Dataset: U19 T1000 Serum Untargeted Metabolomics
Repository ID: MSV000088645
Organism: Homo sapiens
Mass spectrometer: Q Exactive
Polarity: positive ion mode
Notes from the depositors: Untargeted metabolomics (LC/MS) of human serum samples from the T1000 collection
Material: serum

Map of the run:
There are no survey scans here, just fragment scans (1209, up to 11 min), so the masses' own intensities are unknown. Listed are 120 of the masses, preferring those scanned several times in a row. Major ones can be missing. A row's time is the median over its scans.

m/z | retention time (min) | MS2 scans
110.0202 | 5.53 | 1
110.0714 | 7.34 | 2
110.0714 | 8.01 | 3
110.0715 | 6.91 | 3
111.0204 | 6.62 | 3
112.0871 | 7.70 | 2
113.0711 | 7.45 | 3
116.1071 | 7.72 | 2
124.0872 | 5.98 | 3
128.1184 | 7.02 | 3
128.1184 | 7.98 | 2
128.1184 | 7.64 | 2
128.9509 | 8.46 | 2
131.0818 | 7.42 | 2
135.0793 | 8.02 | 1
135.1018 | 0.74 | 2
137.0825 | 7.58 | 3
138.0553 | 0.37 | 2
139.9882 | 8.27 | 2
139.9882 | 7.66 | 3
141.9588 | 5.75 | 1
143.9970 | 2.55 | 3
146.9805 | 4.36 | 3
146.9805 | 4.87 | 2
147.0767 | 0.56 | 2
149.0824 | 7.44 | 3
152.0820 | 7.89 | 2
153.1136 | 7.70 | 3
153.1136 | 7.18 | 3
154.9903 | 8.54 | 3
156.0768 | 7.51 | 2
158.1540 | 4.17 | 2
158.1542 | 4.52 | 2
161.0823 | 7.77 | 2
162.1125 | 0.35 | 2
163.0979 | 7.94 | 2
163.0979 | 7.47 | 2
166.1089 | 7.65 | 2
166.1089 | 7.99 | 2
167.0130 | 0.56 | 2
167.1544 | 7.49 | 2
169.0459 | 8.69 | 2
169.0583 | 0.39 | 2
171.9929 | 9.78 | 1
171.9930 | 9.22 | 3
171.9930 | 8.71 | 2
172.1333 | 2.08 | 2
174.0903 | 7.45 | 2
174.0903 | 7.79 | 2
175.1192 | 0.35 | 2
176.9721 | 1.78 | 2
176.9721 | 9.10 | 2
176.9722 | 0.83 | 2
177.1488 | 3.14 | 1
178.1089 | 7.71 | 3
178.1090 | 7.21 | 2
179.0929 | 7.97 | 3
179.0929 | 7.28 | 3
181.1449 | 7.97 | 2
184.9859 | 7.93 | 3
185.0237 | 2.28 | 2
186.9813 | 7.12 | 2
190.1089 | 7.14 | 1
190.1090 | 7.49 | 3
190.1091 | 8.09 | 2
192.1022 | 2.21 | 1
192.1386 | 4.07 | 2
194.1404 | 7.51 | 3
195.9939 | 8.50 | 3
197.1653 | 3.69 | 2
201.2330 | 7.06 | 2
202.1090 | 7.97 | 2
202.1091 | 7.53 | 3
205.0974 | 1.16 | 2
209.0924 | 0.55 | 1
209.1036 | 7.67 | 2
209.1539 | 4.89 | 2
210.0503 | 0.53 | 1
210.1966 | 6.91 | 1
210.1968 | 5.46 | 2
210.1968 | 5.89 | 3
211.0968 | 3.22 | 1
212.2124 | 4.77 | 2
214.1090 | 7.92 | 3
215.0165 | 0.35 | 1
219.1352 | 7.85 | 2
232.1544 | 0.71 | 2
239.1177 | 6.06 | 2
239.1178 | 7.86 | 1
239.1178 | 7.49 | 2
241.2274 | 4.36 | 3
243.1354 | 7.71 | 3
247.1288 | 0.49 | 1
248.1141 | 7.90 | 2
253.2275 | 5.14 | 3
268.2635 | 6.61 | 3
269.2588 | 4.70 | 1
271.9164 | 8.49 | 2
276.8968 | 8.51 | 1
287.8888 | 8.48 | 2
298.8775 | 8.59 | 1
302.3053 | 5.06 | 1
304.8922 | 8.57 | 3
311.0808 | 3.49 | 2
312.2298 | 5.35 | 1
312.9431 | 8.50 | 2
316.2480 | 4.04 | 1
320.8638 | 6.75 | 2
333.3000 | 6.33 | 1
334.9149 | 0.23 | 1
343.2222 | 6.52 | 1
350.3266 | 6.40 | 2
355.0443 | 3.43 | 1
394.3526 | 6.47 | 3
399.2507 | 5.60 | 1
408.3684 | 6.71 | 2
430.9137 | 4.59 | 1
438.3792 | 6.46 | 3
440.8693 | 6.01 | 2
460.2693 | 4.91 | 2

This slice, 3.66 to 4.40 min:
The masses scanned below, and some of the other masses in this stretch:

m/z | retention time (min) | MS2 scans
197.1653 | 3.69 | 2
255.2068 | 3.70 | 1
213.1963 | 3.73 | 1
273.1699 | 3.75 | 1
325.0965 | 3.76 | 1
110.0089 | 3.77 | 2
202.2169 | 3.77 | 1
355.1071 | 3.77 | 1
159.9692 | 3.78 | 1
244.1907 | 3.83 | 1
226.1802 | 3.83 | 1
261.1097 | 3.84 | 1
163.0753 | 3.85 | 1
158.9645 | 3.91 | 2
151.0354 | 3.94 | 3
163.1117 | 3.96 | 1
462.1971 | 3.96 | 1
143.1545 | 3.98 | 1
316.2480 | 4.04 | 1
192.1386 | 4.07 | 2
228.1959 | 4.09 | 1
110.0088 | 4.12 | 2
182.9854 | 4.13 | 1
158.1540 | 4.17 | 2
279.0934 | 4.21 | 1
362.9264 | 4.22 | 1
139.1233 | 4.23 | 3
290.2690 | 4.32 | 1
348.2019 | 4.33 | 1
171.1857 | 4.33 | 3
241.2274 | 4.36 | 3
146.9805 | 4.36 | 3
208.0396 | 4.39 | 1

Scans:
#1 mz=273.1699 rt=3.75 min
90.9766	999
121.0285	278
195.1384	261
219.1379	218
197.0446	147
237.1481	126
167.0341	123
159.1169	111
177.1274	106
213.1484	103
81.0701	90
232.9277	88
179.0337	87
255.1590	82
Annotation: Best ion formula, uncertain: C14H25O5+. Much of the strong signal is not assigned to this ion.

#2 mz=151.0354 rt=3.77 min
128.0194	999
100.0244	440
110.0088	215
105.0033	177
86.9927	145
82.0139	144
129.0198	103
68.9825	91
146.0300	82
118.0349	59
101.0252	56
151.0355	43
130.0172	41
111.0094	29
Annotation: Likely magnesium adduct ion: MgC5H7N2O2+.

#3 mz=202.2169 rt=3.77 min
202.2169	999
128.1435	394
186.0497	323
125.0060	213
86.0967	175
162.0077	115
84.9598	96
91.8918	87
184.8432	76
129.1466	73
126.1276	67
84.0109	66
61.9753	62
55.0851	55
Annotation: The ion is C12H28NO+. This scan alone may not settle the call.

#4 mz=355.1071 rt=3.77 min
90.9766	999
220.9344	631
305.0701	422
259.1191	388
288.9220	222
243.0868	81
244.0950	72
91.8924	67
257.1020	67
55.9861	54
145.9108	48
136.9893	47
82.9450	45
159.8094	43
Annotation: The ion is C14H19N4O5S+. This scan alone may not settle the call. Much of the strong signal is not assigned to this ion.

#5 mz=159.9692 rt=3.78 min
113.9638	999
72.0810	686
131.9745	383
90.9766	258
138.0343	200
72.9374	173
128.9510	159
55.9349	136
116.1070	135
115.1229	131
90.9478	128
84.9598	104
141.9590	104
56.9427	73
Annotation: Likely inorganic or metal-containing ion.

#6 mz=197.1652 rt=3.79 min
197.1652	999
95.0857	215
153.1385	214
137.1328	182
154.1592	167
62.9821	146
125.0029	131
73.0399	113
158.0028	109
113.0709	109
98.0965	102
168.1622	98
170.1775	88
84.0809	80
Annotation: Best ion formula, uncertain: C11H21N2O+.
Peak assignments: m/z 73.0399 C2H5N2O+ (C9H16 lost) | m/z 84.0809 C5H10N+ (C6H11NO lost) | m/z 95.0857 C7H11+ (C4H10N2O lost) | m/z 98.0965 C6H12N+ (C5H9NO lost) | m/z 113.0709 C5H9N2O+ (C6H12 lost) | m/z 137.1328 C10H17+ (CH4N2O lost) | m/z 153.1385 C9H17N2+ (C2H4O lost) | m/z 154.1592 C10H20N+ (HNCO lost) | m/z 197.1652 C11H21N2O+ (precursor)
Possible structures for C11H20N2O [M+H]+ (probability): CC(C)=CCCC(C)=CCNC(N)=O (in silico), p=0.15 | something else, p=0.85

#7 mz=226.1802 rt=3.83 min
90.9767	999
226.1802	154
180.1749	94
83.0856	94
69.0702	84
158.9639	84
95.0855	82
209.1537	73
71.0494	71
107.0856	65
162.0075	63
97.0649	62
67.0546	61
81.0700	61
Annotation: Best ion formula, uncertain: C13H24NO2+. Much of the strong signal is not assigned to this ion.

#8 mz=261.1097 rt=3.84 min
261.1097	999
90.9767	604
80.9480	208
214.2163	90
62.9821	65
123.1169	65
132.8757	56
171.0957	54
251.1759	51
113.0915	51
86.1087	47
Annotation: Likely inorganic or metal-containing ion.

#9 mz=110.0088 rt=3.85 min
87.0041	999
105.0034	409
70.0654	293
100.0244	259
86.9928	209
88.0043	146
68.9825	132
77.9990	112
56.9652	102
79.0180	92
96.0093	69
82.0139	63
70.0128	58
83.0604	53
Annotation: Likely magnesium adduct ion: MgC3H4NO2+.

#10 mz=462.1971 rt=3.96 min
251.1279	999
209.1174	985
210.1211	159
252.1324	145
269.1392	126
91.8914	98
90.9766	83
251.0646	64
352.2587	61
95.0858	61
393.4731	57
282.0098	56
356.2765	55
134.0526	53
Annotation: Best ion formula, uncertain: C20H32NO11+. This scan alone may not settle the call.
Peak assignments: m/z 95.0858 C7H11+ | m/z 209.1174 C12H17O3+ | m/z 251.1279 C14H19O4+ | m/z 269.1392 C14H21O5+ (C6H11NO6 lost) | m/z 282.0098 C7H8NO11+ (C13H24 lost)

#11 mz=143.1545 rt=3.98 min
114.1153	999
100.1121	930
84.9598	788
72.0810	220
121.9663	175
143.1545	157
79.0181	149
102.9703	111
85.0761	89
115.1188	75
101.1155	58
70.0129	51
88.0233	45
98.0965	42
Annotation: Ion C8H19N2+, likely [M+H]+ of C8H18N2; structure open.
Peak assignments: m/z 72.0810 C4H10N+ (C4H9N lost) | m/z 85.0761 C4H9N2+ (C4H10 lost) | m/z 98.0965 C6H12N+ (C2H7N lost) | m/z 100.1121 C6H14N+ (C2H5N lost) | m/z 143.1545 C8H19N2+ (precursor)

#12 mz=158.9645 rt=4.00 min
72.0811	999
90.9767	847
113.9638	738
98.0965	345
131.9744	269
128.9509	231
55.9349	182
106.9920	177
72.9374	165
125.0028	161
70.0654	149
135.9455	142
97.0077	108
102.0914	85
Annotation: Likely salt cluster ion. This scan alone may not settle the call.

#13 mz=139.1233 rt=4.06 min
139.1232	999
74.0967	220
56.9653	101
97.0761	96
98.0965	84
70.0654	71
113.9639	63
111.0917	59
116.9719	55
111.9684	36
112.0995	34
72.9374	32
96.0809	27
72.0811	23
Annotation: Best ion formula, uncertain: C8H15N2+. The call may need more than this one scan.
Peak assignments: m/z 70.0654 C4H8N+ (C4H7N lost) | m/z 72.0811 C4H10N+ (C4H5N lost) | m/z 74.0967 C4H12N+ (C4H3N lost) | m/z 96.0809 C6H10N+ (C2H5N lost) | m/z 97.0761 C5H9N2+ (C3H6 lost) | m/z 98.0965 C6H12N+ (C2H3N lost) | m/z 111.0917 C6H11N2+ (C2H4 lost) | m/z 139.1232 C8H15N2+ (precursor)

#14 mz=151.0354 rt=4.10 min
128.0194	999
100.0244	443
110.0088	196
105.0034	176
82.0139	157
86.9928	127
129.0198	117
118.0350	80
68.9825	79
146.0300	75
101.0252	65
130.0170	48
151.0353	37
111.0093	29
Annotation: Likely magnesium adduct ion: MgC5H7N2O2+.

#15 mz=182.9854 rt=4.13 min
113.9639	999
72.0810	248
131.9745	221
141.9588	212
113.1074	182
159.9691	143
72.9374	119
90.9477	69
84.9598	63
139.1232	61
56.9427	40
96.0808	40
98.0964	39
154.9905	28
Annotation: Likely inorganic or metal-containing ion.

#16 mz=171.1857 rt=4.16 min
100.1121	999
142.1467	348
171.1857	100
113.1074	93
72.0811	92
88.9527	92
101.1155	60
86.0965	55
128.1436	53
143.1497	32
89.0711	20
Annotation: Ion C10H23N2+, likely [M+H]+ of C10H22N2; structure open.
Peak assignments: m/z 72.0811 C4H10N+ (C6H13N lost) | m/z 86.0965 C5H12N+ (C5H11N lost) | m/z 100.1121 C6H14N+ (C4H9N lost) | m/z 113.1074 C6H13N2+ (C4H10 lost) | m/z 128.1436 C8H18N+ (C2H5N lost) | m/z 171.1857 C10H23N2+ (precursor)
Possible structures for C10H22N2 [M+H]+ (probability): N,N,N',N'-tetraethylethene-1,2-diamine, CCN(C=CN(CC)CC)CC, p=0.17 | something else, p=0.83

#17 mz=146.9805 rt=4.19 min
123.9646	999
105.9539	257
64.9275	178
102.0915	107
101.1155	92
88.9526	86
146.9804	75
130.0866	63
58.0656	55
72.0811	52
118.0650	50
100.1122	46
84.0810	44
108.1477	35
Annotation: Likely inorganic or metal-containing ion.

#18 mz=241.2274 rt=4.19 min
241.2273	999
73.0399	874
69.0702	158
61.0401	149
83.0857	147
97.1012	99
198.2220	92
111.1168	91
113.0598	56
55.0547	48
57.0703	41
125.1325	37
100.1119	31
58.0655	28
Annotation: Ion C14H29N2O+, likely [M+H]+ of C14H28N2O; structure open.
Peak assignments: m/z 55.0547 C4H7+ (C10H22N2O lost) | m/z 57.0703 C4H9+ (C10H20N2O lost) | m/z 69.0702 C5H9+ (C9H20N2O lost) | m/z 73.0399 C2H5N2O+ (C12H24 lost) | m/z 83.0857 C6H11+ (C8H18N2O lost) | m/z 97.1012 C7H13+ (C7H16N2O lost) | m/z 111.1168 C8H15+ (C6H14N2O lost) | m/z 125.1325 C9H17+ (C5H12N2O lost) | m/z 198.2220 C13H28N+ (HNCO lost) | m/z 241.2273 C14H29N2O+ (precursor)
Possible structures for C14H28N2O [M+H]+ (probability): 4-undecylimidazolidin-2-one, CCCCCCCCCCCC1CNC(=O)N1, p=0.08 | 5,5-dipentyl-1,3-diazinan-2-one, CCCCCC1(CCCCC)CNC(=O)NC1, p=0.07 | 4,5,6-tri(propan-2-yl)-1,3-diazepan-2-one, CC(C)C1CNC(=O)NC(C(C)C)C1C(C)C, p=0.04 | CCCCCC1(CCCCC)CCNC(=O)N1 (in silico), p=0.03 | something else, p=0.78

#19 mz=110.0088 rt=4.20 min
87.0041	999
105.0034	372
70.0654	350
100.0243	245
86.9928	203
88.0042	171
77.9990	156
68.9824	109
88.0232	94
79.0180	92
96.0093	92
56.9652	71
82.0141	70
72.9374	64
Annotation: Likely magnesium adduct ion: MgC3H4NO2+.

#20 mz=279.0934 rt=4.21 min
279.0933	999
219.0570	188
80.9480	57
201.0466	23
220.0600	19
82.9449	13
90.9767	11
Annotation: Best ion formula, uncertain: C18H16OP+.

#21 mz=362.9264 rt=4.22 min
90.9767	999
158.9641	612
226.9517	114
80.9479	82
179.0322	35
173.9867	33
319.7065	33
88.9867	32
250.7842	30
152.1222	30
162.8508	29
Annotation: Likely salt cluster ion.

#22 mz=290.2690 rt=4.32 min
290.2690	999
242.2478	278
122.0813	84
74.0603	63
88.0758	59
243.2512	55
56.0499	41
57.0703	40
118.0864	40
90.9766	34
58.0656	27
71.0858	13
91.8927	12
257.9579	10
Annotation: Ion C16H36NO3+, likely [M+H]+ of C16H35NO3; structure open. Likely class: Organonitrogen compounds.
Peak assignments: m/z 56.0499 C3H6N+ | m/z 57.0703 C4H9+ | m/z 58.0656 C3H8N+ | m/z 71.0858 C5H11+ | m/z 74.0603 C3H8NO+ | m/z 88.0758 C4H10NO+ | m/z 118.0864 C5H12NO2+ (C11H24O lost) | m/z 122.0813 C4H12NO3+ (C12H24 lost) | m/z 242.2478 C15H32NO+ (CH4O2 lost) | m/z 290.2690 C16H36NO3+ (precursor)
Possible structures for C16H35NO3 [M+H]+ (probability): N,N-bis(2-hydroxyethyl)dodecan-1-amine oxide, CCCCCCCCCCCC[N+]([O-])(CCO)CCO, p=0.49 | something else, p=0.51

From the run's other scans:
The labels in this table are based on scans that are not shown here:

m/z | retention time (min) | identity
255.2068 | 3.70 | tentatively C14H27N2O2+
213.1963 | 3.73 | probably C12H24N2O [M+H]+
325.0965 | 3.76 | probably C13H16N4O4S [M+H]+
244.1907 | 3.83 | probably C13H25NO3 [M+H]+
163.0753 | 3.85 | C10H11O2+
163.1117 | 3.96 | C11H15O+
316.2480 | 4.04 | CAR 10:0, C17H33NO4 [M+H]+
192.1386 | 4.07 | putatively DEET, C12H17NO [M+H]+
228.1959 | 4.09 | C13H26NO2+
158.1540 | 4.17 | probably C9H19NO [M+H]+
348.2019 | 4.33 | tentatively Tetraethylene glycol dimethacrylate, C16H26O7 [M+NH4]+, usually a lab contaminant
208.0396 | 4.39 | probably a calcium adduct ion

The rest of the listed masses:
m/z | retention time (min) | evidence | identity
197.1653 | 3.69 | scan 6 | tentatively C11H21N2O+
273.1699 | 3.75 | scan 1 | tentatively C14H25O5+ (the spectrum may be mixed)
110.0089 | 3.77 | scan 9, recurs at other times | probably a magnesium adduct ion (perhaps background, or a peak's tail)
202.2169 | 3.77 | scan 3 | probably C12H28NO+
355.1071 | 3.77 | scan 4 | probably C14H19N4O5S+ (the spectrum may be mixed)
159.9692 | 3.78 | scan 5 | probably an inorganic or metal-containing ion
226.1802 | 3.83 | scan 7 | tentatively C13H24NO2+ (the spectrum may be mixed)
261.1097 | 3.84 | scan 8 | probably an inorganic or metal-containing ion
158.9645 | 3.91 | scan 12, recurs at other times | probably a salt cluster ion (perhaps background, or a peak's tail)
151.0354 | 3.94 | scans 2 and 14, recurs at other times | probably a magnesium adduct ion (perhaps background, or a peak's tail)
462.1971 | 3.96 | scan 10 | tentatively C20H32NO11+
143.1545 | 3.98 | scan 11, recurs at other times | probably C8H18N2 [M+H]+ (perhaps background, or a peak's tail)
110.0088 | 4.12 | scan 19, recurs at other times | probably a magnesium adduct ion (perhaps background, or a peak's tail)
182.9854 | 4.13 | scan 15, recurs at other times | probably an inorganic or metal-containing ion (perhaps background, or a peak's tail)
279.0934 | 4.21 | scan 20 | tentatively C18H16OP+
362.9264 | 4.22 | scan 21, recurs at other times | probably a salt cluster ion (perhaps background, or a peak's tail)
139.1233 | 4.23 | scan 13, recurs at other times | tentatively C8H15N2+ (perhaps background, or a peak's tail)
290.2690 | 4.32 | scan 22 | probably C16H35NO3 [M+H]+
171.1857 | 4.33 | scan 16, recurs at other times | probably C10H22N2 [M+H]+ (perhaps background, or a peak's tail)
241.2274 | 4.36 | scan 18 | probably C14H28N2O [M+H]+
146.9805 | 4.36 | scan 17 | probably an inorganic or metal-containing ion